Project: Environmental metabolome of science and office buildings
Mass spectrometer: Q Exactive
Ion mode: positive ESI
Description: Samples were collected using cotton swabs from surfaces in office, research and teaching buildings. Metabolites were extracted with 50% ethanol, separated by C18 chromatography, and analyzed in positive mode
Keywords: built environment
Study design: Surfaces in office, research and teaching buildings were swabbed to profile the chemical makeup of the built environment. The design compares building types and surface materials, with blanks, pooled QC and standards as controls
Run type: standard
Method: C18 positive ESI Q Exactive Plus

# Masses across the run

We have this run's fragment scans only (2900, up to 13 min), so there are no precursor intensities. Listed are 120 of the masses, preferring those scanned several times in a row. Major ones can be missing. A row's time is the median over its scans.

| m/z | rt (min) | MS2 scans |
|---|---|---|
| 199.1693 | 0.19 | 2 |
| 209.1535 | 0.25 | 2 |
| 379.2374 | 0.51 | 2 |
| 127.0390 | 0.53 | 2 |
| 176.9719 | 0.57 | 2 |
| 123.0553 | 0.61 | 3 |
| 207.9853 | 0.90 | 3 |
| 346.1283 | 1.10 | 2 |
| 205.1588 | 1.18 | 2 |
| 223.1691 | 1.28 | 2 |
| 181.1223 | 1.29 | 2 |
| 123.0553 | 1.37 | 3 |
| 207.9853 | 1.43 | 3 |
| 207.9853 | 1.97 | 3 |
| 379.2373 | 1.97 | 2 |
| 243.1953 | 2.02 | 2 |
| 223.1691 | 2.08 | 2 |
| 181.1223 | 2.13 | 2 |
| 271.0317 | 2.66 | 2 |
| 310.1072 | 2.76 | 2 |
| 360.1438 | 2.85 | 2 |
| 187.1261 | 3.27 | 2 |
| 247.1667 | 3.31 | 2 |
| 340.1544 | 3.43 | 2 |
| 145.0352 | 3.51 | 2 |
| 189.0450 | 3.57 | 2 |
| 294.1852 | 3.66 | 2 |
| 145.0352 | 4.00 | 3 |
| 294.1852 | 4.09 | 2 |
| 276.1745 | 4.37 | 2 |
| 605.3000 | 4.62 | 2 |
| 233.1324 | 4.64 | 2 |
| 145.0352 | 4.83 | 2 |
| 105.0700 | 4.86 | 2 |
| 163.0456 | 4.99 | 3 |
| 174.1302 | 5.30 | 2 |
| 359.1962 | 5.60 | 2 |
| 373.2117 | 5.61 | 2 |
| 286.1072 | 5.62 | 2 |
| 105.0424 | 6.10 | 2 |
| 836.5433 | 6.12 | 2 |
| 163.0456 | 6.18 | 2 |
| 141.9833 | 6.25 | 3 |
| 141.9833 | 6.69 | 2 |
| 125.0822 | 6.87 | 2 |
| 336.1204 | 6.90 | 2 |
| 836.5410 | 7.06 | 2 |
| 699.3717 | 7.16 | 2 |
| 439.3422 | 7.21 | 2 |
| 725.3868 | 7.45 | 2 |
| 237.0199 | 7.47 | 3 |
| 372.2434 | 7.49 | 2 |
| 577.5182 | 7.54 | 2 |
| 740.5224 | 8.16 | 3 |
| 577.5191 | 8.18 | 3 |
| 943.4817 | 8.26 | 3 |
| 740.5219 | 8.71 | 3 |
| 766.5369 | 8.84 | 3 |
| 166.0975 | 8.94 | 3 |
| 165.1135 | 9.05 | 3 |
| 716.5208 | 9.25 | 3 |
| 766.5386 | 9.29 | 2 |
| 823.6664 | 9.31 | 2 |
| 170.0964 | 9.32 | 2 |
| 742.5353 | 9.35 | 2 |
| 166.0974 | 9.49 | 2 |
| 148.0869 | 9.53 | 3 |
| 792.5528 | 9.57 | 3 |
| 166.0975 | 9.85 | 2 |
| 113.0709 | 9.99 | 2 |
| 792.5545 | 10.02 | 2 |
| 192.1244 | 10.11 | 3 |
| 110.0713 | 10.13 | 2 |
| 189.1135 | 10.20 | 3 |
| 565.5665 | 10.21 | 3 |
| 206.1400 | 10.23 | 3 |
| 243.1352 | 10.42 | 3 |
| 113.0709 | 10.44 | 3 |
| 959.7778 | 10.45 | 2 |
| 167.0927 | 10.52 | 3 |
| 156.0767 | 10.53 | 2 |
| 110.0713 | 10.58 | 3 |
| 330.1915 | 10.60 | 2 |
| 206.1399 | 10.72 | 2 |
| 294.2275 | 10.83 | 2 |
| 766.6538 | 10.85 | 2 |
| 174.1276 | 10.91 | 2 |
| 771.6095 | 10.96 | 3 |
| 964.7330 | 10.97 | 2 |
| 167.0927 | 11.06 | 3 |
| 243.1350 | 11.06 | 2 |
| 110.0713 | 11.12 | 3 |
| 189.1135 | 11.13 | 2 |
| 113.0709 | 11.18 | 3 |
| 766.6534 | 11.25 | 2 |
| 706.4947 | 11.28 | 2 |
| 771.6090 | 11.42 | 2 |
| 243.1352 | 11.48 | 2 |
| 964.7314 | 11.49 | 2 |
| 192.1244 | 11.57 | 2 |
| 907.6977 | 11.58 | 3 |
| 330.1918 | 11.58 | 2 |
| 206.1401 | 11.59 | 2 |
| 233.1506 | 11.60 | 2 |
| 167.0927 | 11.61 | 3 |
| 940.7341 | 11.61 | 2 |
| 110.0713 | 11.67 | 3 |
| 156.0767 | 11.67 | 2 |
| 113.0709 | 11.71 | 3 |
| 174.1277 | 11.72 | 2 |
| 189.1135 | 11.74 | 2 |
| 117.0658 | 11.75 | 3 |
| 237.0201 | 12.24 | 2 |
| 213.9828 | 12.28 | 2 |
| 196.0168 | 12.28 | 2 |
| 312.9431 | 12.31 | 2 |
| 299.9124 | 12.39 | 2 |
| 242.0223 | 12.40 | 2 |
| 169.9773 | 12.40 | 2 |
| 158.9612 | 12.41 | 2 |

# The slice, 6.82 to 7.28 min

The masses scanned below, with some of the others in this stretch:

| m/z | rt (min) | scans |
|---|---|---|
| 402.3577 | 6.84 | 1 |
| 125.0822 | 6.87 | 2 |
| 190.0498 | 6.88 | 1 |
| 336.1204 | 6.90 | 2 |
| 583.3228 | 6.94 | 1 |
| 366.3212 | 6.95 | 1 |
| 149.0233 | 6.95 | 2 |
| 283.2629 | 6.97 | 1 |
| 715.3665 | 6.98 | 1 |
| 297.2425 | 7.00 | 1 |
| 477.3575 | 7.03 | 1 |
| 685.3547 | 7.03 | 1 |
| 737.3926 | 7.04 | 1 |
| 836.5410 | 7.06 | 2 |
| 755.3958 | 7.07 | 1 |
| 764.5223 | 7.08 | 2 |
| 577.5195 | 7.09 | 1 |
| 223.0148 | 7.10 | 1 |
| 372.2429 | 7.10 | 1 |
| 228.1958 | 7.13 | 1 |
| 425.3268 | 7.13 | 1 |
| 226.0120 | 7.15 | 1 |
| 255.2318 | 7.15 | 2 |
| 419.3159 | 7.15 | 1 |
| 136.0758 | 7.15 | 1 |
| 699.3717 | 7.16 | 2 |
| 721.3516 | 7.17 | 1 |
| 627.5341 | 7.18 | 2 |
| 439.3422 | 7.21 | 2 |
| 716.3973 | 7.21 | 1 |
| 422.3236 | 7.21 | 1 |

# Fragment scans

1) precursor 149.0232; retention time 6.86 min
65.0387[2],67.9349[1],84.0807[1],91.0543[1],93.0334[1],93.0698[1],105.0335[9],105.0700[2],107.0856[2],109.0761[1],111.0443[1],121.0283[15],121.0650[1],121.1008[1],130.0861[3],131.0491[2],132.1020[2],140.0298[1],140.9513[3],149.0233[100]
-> Ion formula C8H5O3+; adduct and structure open. Possibly formed in the source. (p = 0.99).
Peak assignments: 149.0233 C8H5O3+ (precursor); 121.0283 C7H5O2+ (CO lost); 105.0335 C7H5O+ (CO2 lost); 65.0387 C5H5+ (C3O3 lost)

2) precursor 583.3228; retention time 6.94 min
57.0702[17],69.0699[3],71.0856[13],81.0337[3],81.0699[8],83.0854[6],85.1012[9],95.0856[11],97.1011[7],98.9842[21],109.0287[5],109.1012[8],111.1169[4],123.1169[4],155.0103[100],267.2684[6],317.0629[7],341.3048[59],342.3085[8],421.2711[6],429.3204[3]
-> Likely the lipid LPI 18:0 (C27H53O12P, [M+H-H2O]+). (p = 0.80).
Peak assignments: 421.2711 C21H42O6P+; 341.3048 C21H41O3+; 317.0629 C9H18O10P+; 267.2684 C18H35O+; 155.0103 C3H8O5P+; 109.1012 C8H13+; 109.0287 C6H5O2+; 98.9842 H4O4P+; 97.1011 C7H13+; 95.0856 C7H11+; 85.1012 C6H13+; 83.0854 C6H11+; 81.0699 C6H9+; 71.0856 C5H11+; 57.0702 C4H9+

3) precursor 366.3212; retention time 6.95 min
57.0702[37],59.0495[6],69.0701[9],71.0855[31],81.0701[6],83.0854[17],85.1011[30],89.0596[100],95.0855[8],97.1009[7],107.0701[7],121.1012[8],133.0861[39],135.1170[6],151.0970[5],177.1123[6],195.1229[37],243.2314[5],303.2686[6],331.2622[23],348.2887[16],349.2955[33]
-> Likely formula C19H40O5 ([M+NH4]+, ion C19H44NO5+). (p = 0.96). Class: Organooxygen compounds.
Peak assignments: 349.2955 C19H41O5+ (NH3 lost); 195.1229 C8H19O5+; 151.0970 C6H15O4+; 135.1170 C10H15+; 121.1012 C9H13+; 107.0701 C4H11O3+; 97.1009 C7H13+; 95.0855 C7H11+; 85.1011 C6H13+; 83.0854 C6H11+; 81.0701 C6H9+; 71.0855 C5H11+; 69.0701 C5H9+; 59.0495 C3H7O+; 57.0702 C4H9+
Structure candidates for C19H40O5 [M+NH4]+, most likely first: 2-[2-[2-(2-undecoxyethoxy)ethoxy]ethoxy]ethanol, CCCCCCCCCCCOCCOCCOCCOCCO (50%); 2-[2-[2-[2-(9-methyldecoxy)ethoxy]ethoxy]ethoxy]ethanol, CC(C)CCCCCCCCOCCOCCOCCOCCO (4%); other (46%)

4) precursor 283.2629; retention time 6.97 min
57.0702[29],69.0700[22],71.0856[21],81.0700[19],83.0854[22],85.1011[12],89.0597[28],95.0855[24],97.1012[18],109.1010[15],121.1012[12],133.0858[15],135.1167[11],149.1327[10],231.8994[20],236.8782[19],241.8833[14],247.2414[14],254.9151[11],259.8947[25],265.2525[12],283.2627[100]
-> Ion formula C18H35O2+; adduct and structure open. (p = 1.00). Class: Fatty Acyls.
Peak assignments: 283.2627 C18H35O2+ (precursor); 265.2525 C18H33O+ (H2O lost); 247.2414 C18H31+ (2 H2O lost); 149.1327 C11H17+; 135.1167 C10H15+; 121.1012 C9H13+; 109.1010 C8H13+; 97.1012 C7H13+; 95.0855 C7H11+; 85.1011 C6H13+; 83.0854 C6H11+; 81.0700 C6H9+; 71.0856 C5H11+; 69.0700 C5H9+; 57.0702 C4H9+

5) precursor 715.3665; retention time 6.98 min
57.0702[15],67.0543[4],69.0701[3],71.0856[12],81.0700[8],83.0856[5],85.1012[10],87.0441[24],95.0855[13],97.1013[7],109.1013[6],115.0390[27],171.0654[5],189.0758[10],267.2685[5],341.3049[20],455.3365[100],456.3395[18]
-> Small ions: 115.0390 C5H7O3+, 109.1013 C8H13+, 97.1013 C7H13+, 95.0855 C7H11+, 87.0441 C4H7O2+, 85.1012 C6H13+, 83.0856 C6H11+, 81.0700 C6H9+, 71.0856 C5H11+, 57.0702 C4H9+. Formula candidates: C39H55O12+, score 0.16.

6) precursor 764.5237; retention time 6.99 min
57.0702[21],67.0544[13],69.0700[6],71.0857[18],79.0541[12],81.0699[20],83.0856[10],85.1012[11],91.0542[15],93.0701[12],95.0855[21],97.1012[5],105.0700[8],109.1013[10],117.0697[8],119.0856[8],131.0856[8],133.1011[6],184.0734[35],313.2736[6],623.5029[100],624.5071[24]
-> Ion formula C43H75NO8P+; adduct and structure open. (p = 0.96). Class: Glycerophospholipids.
Peak assignments: 623.5029 C41H67O4+; 313.2736 C19H37O3+; 184.0734 C5H15NO4P+; 133.1011 C10H13+; 131.0856 C10H11+; 119.0856 C9H11+; 117.0697 C9H9+; 109.1013 C8H13+; 105.0700 C8H9+; 97.1012 C7H13+; 95.0855 C7H11+; 93.0701 C7H9+; 91.0542 C7H7+; 85.1012 C6H13+; 83.0856 C6H11+; 81.0699 C6H9+; 79.0541 C6H7+; 71.0857 C5H11+; 69.0700 C5H9+; 67.0544 C5H7+; 57.0702 C4H9+

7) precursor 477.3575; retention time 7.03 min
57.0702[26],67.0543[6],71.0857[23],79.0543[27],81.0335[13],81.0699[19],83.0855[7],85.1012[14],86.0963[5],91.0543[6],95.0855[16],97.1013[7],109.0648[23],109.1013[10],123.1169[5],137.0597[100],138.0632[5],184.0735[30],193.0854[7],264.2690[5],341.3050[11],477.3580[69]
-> Formula candidates: C29H49O5+, score 0.87. If C29H49O5+: assigned product ions: 341.3050 C21H41O3+, 193.0854 C11H13O3+, 137.0597 C8H9O2+, 123.1169 C9H15+, 109.1013 C8H13+, 109.0648 C7H9O+, 97.1013 C7H13+, 95.0855 C7H11+, 91.0543 C7H7+, 85.1012 C6H13+, 83.0855 C6H11+, 81.0699 C6H9+, 81.0335 C5H5O+, 79.0543 C6H7+, 71.0857 C5H11+, 67.0543 C5H7+, 57.0702 C4H9+.

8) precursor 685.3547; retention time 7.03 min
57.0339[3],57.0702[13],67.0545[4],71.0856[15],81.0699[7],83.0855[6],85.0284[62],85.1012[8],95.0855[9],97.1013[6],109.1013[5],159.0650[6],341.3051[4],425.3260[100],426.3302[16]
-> Small ions: 159.0650 C7H11O4+, 109.1013 C8H13+, 97.1013 C7H13+, 95.0855 C7H11+, 85.1012 C6H13+, 85.0284 C4H5O2+, 83.0855 C6H11+, 81.0699 C6H9+, 71.0856 C5H11+, 57.0702 C4H9+. Formula candidates: C36H54NaO11+, score 0.20.

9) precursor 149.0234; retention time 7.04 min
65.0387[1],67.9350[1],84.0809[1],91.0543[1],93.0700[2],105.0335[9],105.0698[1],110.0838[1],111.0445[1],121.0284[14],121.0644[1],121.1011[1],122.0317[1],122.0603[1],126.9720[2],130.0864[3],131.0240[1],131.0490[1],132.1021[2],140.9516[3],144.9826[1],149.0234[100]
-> Ion formula C8H5O3+; adduct and structure open. (p = 0.99).
Peak assignments: 149.0234 C8H5O3+ (precursor); 121.0284 C7H5O2+ (CO lost); 105.0335 C7H5O+ (CO2 lost); 65.0387 C5H5+ (C3O3 lost)

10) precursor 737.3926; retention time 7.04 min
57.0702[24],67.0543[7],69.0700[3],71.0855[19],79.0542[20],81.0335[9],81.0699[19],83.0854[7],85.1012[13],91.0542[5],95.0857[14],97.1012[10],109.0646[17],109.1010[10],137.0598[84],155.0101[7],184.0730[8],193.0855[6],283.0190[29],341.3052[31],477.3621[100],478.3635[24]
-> Small ions: 137.0598 C8H9O2+, 109.1010 C8H13+, 109.0646 C7H9O+, 97.1012 C7H13+, 95.0857 C7H11+, 91.0542 C7H7+, 85.1012 C6H13+, 83.0854 C6H11+, 81.0699 C6H9+, 81.0335 C5H5O+, 79.0542 C6H7+, 71.0855 C5H11+, 67.0543 C5H7+, 57.0702 C4H9+.

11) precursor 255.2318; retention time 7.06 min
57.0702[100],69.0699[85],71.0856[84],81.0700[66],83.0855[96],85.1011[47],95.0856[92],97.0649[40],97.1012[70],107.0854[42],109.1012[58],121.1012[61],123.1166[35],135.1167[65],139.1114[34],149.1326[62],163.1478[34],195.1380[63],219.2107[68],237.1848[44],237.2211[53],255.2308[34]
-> Ion formula C16H31O2+; adduct and structure open. (p = 1.00). Class: Fatty Acyls.
Peak assignments: 255.2308 C16H31O2+ (precursor); 237.2211 C16H29O+ (H2O lost); 219.2107 C16H27+ (2 H2O lost); 139.1114 C9H15O+; 135.1167 C10H15+; 123.1166 C9H15+; 121.1012 C9H13+; 109.1012 C8H13+; 107.0854 C8H11+; 97.1012 C7H13+; 97.0649 C6H9O+; 95.0856 C7H11+; 85.1011 C6H13+; 83.0855 C6H11+; 81.0700 C6H9+; 71.0856 C5H11+; 69.0699 C5H9+; 57.0702 C4H9+

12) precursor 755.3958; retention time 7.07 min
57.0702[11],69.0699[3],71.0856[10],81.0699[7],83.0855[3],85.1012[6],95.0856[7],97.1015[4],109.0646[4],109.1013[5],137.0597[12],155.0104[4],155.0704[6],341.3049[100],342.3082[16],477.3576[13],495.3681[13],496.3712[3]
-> Small ions: 155.0704 C8H11O3+, 137.0597 C8H9O2+, 95.0856 C7H11+, 85.1012 C6H13+, 81.0699 C6H9+, 71.0856 C5H11+, 57.0702 C4H9+.

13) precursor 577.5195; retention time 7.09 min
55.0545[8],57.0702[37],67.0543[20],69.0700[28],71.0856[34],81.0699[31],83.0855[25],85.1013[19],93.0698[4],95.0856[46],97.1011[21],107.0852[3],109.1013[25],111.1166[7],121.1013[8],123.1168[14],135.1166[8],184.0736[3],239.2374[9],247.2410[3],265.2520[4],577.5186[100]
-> Tentative composition C37H69O4+.
Peak assignments: 577.5186 C37H69O4+ (precursor); 265.2520 C18H33O+; 247.2410 C18H31+; 239.2374 C16H31O+; 135.1166 C10H15+; 123.1168 C9H15+; 121.1013 C9H13+; 111.1166 C8H15+; 109.1013 C8H13+; 107.0852 C8H11+; 97.1011 C7H13+; 95.0856 C7H11+; 93.0698 C7H9+; 85.1013 C6H13+; 83.0855 C6H11+; 81.0699 C6H9+; 71.0856 C5H11+; 69.0700 C5H9+; 67.0543 C5H7+; 57.0702 C4H9+; 55.0545 C4H7+

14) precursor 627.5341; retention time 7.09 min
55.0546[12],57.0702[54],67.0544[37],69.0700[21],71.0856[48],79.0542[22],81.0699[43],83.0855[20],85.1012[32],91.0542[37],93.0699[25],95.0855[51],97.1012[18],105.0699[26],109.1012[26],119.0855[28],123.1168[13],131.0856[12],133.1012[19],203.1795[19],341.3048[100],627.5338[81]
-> Tentative composition C41H71O4+. (p = 0.51).
Peak assignments: 627.5338 C41H71O4+ (precursor); 341.3048 C21H41O3+; 203.1795 C15H23+; 133.1012 C10H13+; 131.0856 C10H11+; 123.1168 C9H15+; 119.0855 C9H11+; 109.1012 C8H13+; 105.0699 C8H9+; 97.1012 C7H13+; 95.0855 C7H11+; 93.0699 C7H9+; 91.0542 C7H7+; 85.1012 C6H13+; 83.0855 C6H11+; 81.0699 C6H9+; 79.0542 C6H7+; 71.0856 C5H11+; 69.0700 C5H9+; 67.0544 C5H7+; 57.0702 C4H9+; 55.0546 C4H7+

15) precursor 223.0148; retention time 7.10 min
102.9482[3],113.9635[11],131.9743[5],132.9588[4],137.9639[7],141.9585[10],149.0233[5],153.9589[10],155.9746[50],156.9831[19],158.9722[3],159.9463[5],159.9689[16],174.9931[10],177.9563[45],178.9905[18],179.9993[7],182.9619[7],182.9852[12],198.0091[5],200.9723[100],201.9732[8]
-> Likely inorganic or metal-containing ion. (p = 0.80)

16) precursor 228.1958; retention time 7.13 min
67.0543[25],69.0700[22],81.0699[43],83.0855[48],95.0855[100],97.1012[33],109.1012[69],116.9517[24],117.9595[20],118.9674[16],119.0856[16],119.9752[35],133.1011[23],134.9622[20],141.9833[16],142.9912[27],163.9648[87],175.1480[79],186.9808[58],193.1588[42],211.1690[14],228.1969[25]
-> Ion formula C13H26NO2+; adduct and structure open. (p = 0.99).
Peak assignments: 228.1969 C13H26NO2+ (precursor); 211.1690 C13H23O2+ (NH3 lost); 193.1588 C13H21O+ (H2O + NH3 lost); 175.1480 C13H19+ (2 H2O + NH3 lost); 133.1011 C10H13+; 119.0856 C9H11+; 109.1012 C8H13+; 97.1012 C7H13+; 95.0855 C7H11+; 83.0855 C6H11+; 81.0699 C6H9+; 69.0700 C5H9+; 67.0543 C5H7+

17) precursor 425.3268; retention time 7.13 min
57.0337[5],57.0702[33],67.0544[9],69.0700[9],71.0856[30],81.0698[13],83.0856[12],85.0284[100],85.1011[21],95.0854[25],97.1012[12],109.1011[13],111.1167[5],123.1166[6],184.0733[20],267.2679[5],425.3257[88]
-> Tentative composition C25H45O5+. (p = 0.64).
Peak assignments: 425.3257 C25H45O5+ (precursor); 267.2679 C18H35O+; 123.1166 C9H15+; 111.1167 C8H15+; 109.1011 C8H13+; 97.1012 C7H13+; 95.0854 C7H11+; 85.1011 C6H13+; 85.0284 C4H5O2+; 83.0856 C6H11+; 81.0698 C6H9+; 71.0856 C5H11+; 69.0700 C5H9+; 67.0544 C5H7+; 57.0702 C4H9+; 57.0337 C3H5O+

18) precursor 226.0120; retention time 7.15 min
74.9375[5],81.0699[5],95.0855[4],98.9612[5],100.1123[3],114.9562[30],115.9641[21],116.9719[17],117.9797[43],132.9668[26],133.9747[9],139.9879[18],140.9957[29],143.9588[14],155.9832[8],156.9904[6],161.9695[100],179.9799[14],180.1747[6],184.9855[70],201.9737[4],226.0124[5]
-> Likely inorganic or metal-containing ion. (p = 0.80)

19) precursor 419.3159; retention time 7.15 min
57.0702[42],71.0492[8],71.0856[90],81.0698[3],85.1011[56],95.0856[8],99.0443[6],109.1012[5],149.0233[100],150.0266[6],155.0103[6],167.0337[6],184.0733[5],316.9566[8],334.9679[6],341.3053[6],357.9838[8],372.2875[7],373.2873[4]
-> Likely formula C26H42O4 ([M+H]+, ion C26H43O4+). (p = 0.95). Class: Benzene and substituted derivatives.
Peak assignments: 167.0337 C8H7O4+; 149.0233 C8H5O3+; 109.1012 C8H13+; 99.0443 C5H7O2+; 95.0856 C7H11+; 85.1011 C6H13+; 71.0856 C5H11+; 71.0492 C4H7O+; 57.0702 C4H9+

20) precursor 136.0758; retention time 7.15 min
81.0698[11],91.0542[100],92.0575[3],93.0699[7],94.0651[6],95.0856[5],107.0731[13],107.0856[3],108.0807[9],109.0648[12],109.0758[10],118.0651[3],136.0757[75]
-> Ion formula C8H10NO+; adduct and structure open. (p = 1.00).
Peak assignments: 136.0757 C8H10NO+ (precursor); 109.0648 C7H9O+ (HCN lost); 108.0807 C7H10N+ (CO lost); 107.0731 C7H9N+•; 94.0651 C6H8N+ (C2H2O lost); 93.0699 C7H9+ (HNCO lost); 91.0542 C7H7+ (CH3NO lost); 81.0698 C6H9+ (C2HNO lost)

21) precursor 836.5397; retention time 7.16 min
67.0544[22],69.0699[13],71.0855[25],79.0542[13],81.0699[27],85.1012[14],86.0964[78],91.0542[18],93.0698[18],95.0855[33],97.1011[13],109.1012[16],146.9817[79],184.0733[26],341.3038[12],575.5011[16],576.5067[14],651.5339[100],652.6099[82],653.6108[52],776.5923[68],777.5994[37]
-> Small ions: 109.1012 C8H13+, 97.1011 C7H13+, 95.0855 C7H11+, 93.0698 C7H9+, 91.0542 C7H7+, 86.0964 C5H12N+, 85.1012 C6H13+, 81.0699 C6H9+, 79.0542 C6H7+, 71.0855 C5H11+, 69.0699 C5H9+, 67.0544 C5H7+.

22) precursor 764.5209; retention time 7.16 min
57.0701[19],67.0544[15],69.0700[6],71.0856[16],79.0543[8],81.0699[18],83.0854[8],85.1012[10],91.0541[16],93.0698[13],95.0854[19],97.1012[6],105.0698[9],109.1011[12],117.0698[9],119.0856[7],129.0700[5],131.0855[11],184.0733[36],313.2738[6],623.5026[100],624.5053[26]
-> Ion formula C43H75NO8P+; adduct and structure open. (p = 0.97). Class: Glycerophospholipids.
Peak assignments: 623.5026 C41H67O4+; 313.2738 C19H37O3+; 184.0733 C5H15NO4P+; 131.0855 C10H11+; 129.0700 C10H9+; 119.0856 C9H11+; 117.0698 C9H9+; 109.1011 C8H13+; 105.0698 C8H9+; 97.1012 C7H13+; 95.0854 C7H11+; 93.0698 C7H9+; 91.0541 C7H7+; 85.1012 C6H13+; 83.0854 C6H11+; 81.0699 C6H9+; 79.0543 C6H7+; 71.0856 C5H11+; 69.0700 C5H9+; 67.0544 C5H7+; 57.0701 C4H9+

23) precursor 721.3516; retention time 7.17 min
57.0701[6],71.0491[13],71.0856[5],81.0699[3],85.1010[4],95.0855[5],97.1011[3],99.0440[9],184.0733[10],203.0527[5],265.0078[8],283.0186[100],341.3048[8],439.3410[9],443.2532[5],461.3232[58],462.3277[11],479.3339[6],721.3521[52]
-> Tentatively the lipid PI 23:1;O (C32H59O14P, [M+Na]+). (p = 0.70).
Peak assignments: 721.3521 C32H59NaO14P+ (precursor); 479.3339 C26H48NaO6+; 461.3232 C26H46NaO5+; 443.2532 C21H41NaO6P+; 439.3410 C26H47O5+; 341.3048 C21H41O3+; 283.0186 C6H13NaO9P+; 265.0078 C6H11NaO8P+; 203.0527 C6H12NaO6+; 99.0440 C5H7O2+; 95.0855 C7H11+; 85.1010 C6H13+; 71.0856 C5H11+; 71.0491 C4H7O+; 57.0701 C4H9+

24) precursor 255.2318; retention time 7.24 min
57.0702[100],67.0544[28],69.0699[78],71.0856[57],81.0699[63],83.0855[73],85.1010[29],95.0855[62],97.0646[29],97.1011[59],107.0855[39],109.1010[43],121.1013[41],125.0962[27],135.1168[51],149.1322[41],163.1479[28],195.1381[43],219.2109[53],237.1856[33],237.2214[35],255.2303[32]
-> Ion formula C16H31O2+; adduct and structure open. (p = 1.00). Class: Fatty Acyls.
Peak assignments: 255.2303 C16H31O2+ (precursor); 237.2214 C16H29O+ (H2O lost); 219.2109 C16H27+ (2 H2O lost); 135.1168 C10H15+; 125.0962 C8H13O+; 121.1013 C9H13+; 109.1010 C8H13+; 107.0855 C8H11+; 97.1011 C7H13+; 97.0646 C6H9O+; 95.0855 C7H11+; 85.1010 C6H13+; 83.0855 C6H11+; 81.0699 C6H9+; 71.0856 C5H11+; 69.0699 C5H9+; 67.0544 C5H7+; 57.0702 C4H9+

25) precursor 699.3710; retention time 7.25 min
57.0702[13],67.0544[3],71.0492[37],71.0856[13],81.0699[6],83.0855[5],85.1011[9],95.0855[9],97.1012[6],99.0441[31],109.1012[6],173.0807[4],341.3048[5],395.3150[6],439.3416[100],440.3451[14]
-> Comes out with scan 23, and the two masses fit one molecule, C32H59O14P, as [M+Na]+ there and [M+H]+ here. Tentatively the lipid PI 23:1;O (C32H59O14P, [M+H]+). (p = 0.64).
Peak assignments: 439.3416 C26H47O5+; 395.3150 C24H43O4+; 341.3048 C21H41O3+; 109.1012 C8H13+; 99.0441 C5H7O2+; 97.1012 C7H13+; 95.0855 C7H11+; 85.1011 C6H13+; 83.0855 C6H11+; 81.0699 C6H9+; 71.0856 C5H11+; 71.0492 C4H7O+; 57.0702 C4H9+

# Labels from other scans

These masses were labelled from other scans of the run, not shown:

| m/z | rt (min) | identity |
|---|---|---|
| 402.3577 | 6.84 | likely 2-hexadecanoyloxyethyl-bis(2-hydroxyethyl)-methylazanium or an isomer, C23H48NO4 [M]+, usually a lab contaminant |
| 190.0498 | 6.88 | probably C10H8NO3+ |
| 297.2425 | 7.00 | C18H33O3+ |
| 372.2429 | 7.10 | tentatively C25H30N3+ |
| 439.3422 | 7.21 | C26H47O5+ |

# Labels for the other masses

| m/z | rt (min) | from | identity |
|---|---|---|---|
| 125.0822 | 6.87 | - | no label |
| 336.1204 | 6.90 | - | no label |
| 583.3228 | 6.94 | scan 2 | likely LPI 18:0, C27H53O12P [M+H-H2O]+ |
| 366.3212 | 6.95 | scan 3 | probably C19H40O5 [M+NH4]+ |
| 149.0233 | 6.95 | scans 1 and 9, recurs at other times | C8H5O3+ (perhaps background, or a peak's tail) |
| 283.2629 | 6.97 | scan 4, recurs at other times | C18H35O2+ (perhaps background, or a peak's tail) |
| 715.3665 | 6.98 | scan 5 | no label |
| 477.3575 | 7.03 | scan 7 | no label |
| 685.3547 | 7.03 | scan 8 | no label |
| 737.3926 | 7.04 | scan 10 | no label |
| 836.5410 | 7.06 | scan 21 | no label |
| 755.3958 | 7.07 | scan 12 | no label |
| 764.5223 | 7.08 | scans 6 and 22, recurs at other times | C43H75NO8P+ (perhaps background, or a peak's tail) |
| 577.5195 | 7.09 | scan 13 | tentatively C37H69O4+ |
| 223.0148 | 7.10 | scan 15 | probably an inorganic or metal-containing ion |
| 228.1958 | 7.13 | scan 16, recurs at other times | C13H26NO2+ (perhaps background, or a peak's tail) |
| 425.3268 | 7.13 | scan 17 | tentatively C25H45O5+ |
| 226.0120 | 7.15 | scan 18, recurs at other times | probably an inorganic or metal-containing ion (perhaps background, or a peak's tail) |
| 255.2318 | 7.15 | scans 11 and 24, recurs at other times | C16H31O2+ (perhaps background, or a peak's tail) |
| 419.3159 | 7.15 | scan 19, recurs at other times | probably C26H42O4 [M+H]+ (perhaps background, or a peak's tail) |
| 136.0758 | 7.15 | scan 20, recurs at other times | C8H10NO+ (perhaps background, or a peak's tail) |
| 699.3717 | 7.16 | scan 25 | tentatively PI 23:1;O, C32H59O14P [M+H]+ |
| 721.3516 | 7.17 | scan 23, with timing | probably [M+Na]+ of the molecule that gives 699.3717 (tentatively PI 23:1;O) |
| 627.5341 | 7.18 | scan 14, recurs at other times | tentatively C41H71O4+ (perhaps background, or a peak's tail) |
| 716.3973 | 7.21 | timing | probably [M+NH4]+ of the molecule that gives 699.3717 (tentatively PI 23:1;O) |
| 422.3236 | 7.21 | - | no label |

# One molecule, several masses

- At 7.16 min, 3 masses probably come from one molecule, tentatively PI 23:1;O (C32H59O14P): 699.3717 [M+H]+, 721.3516 [M+Na]+ and 716.3973 [M+NH4]+.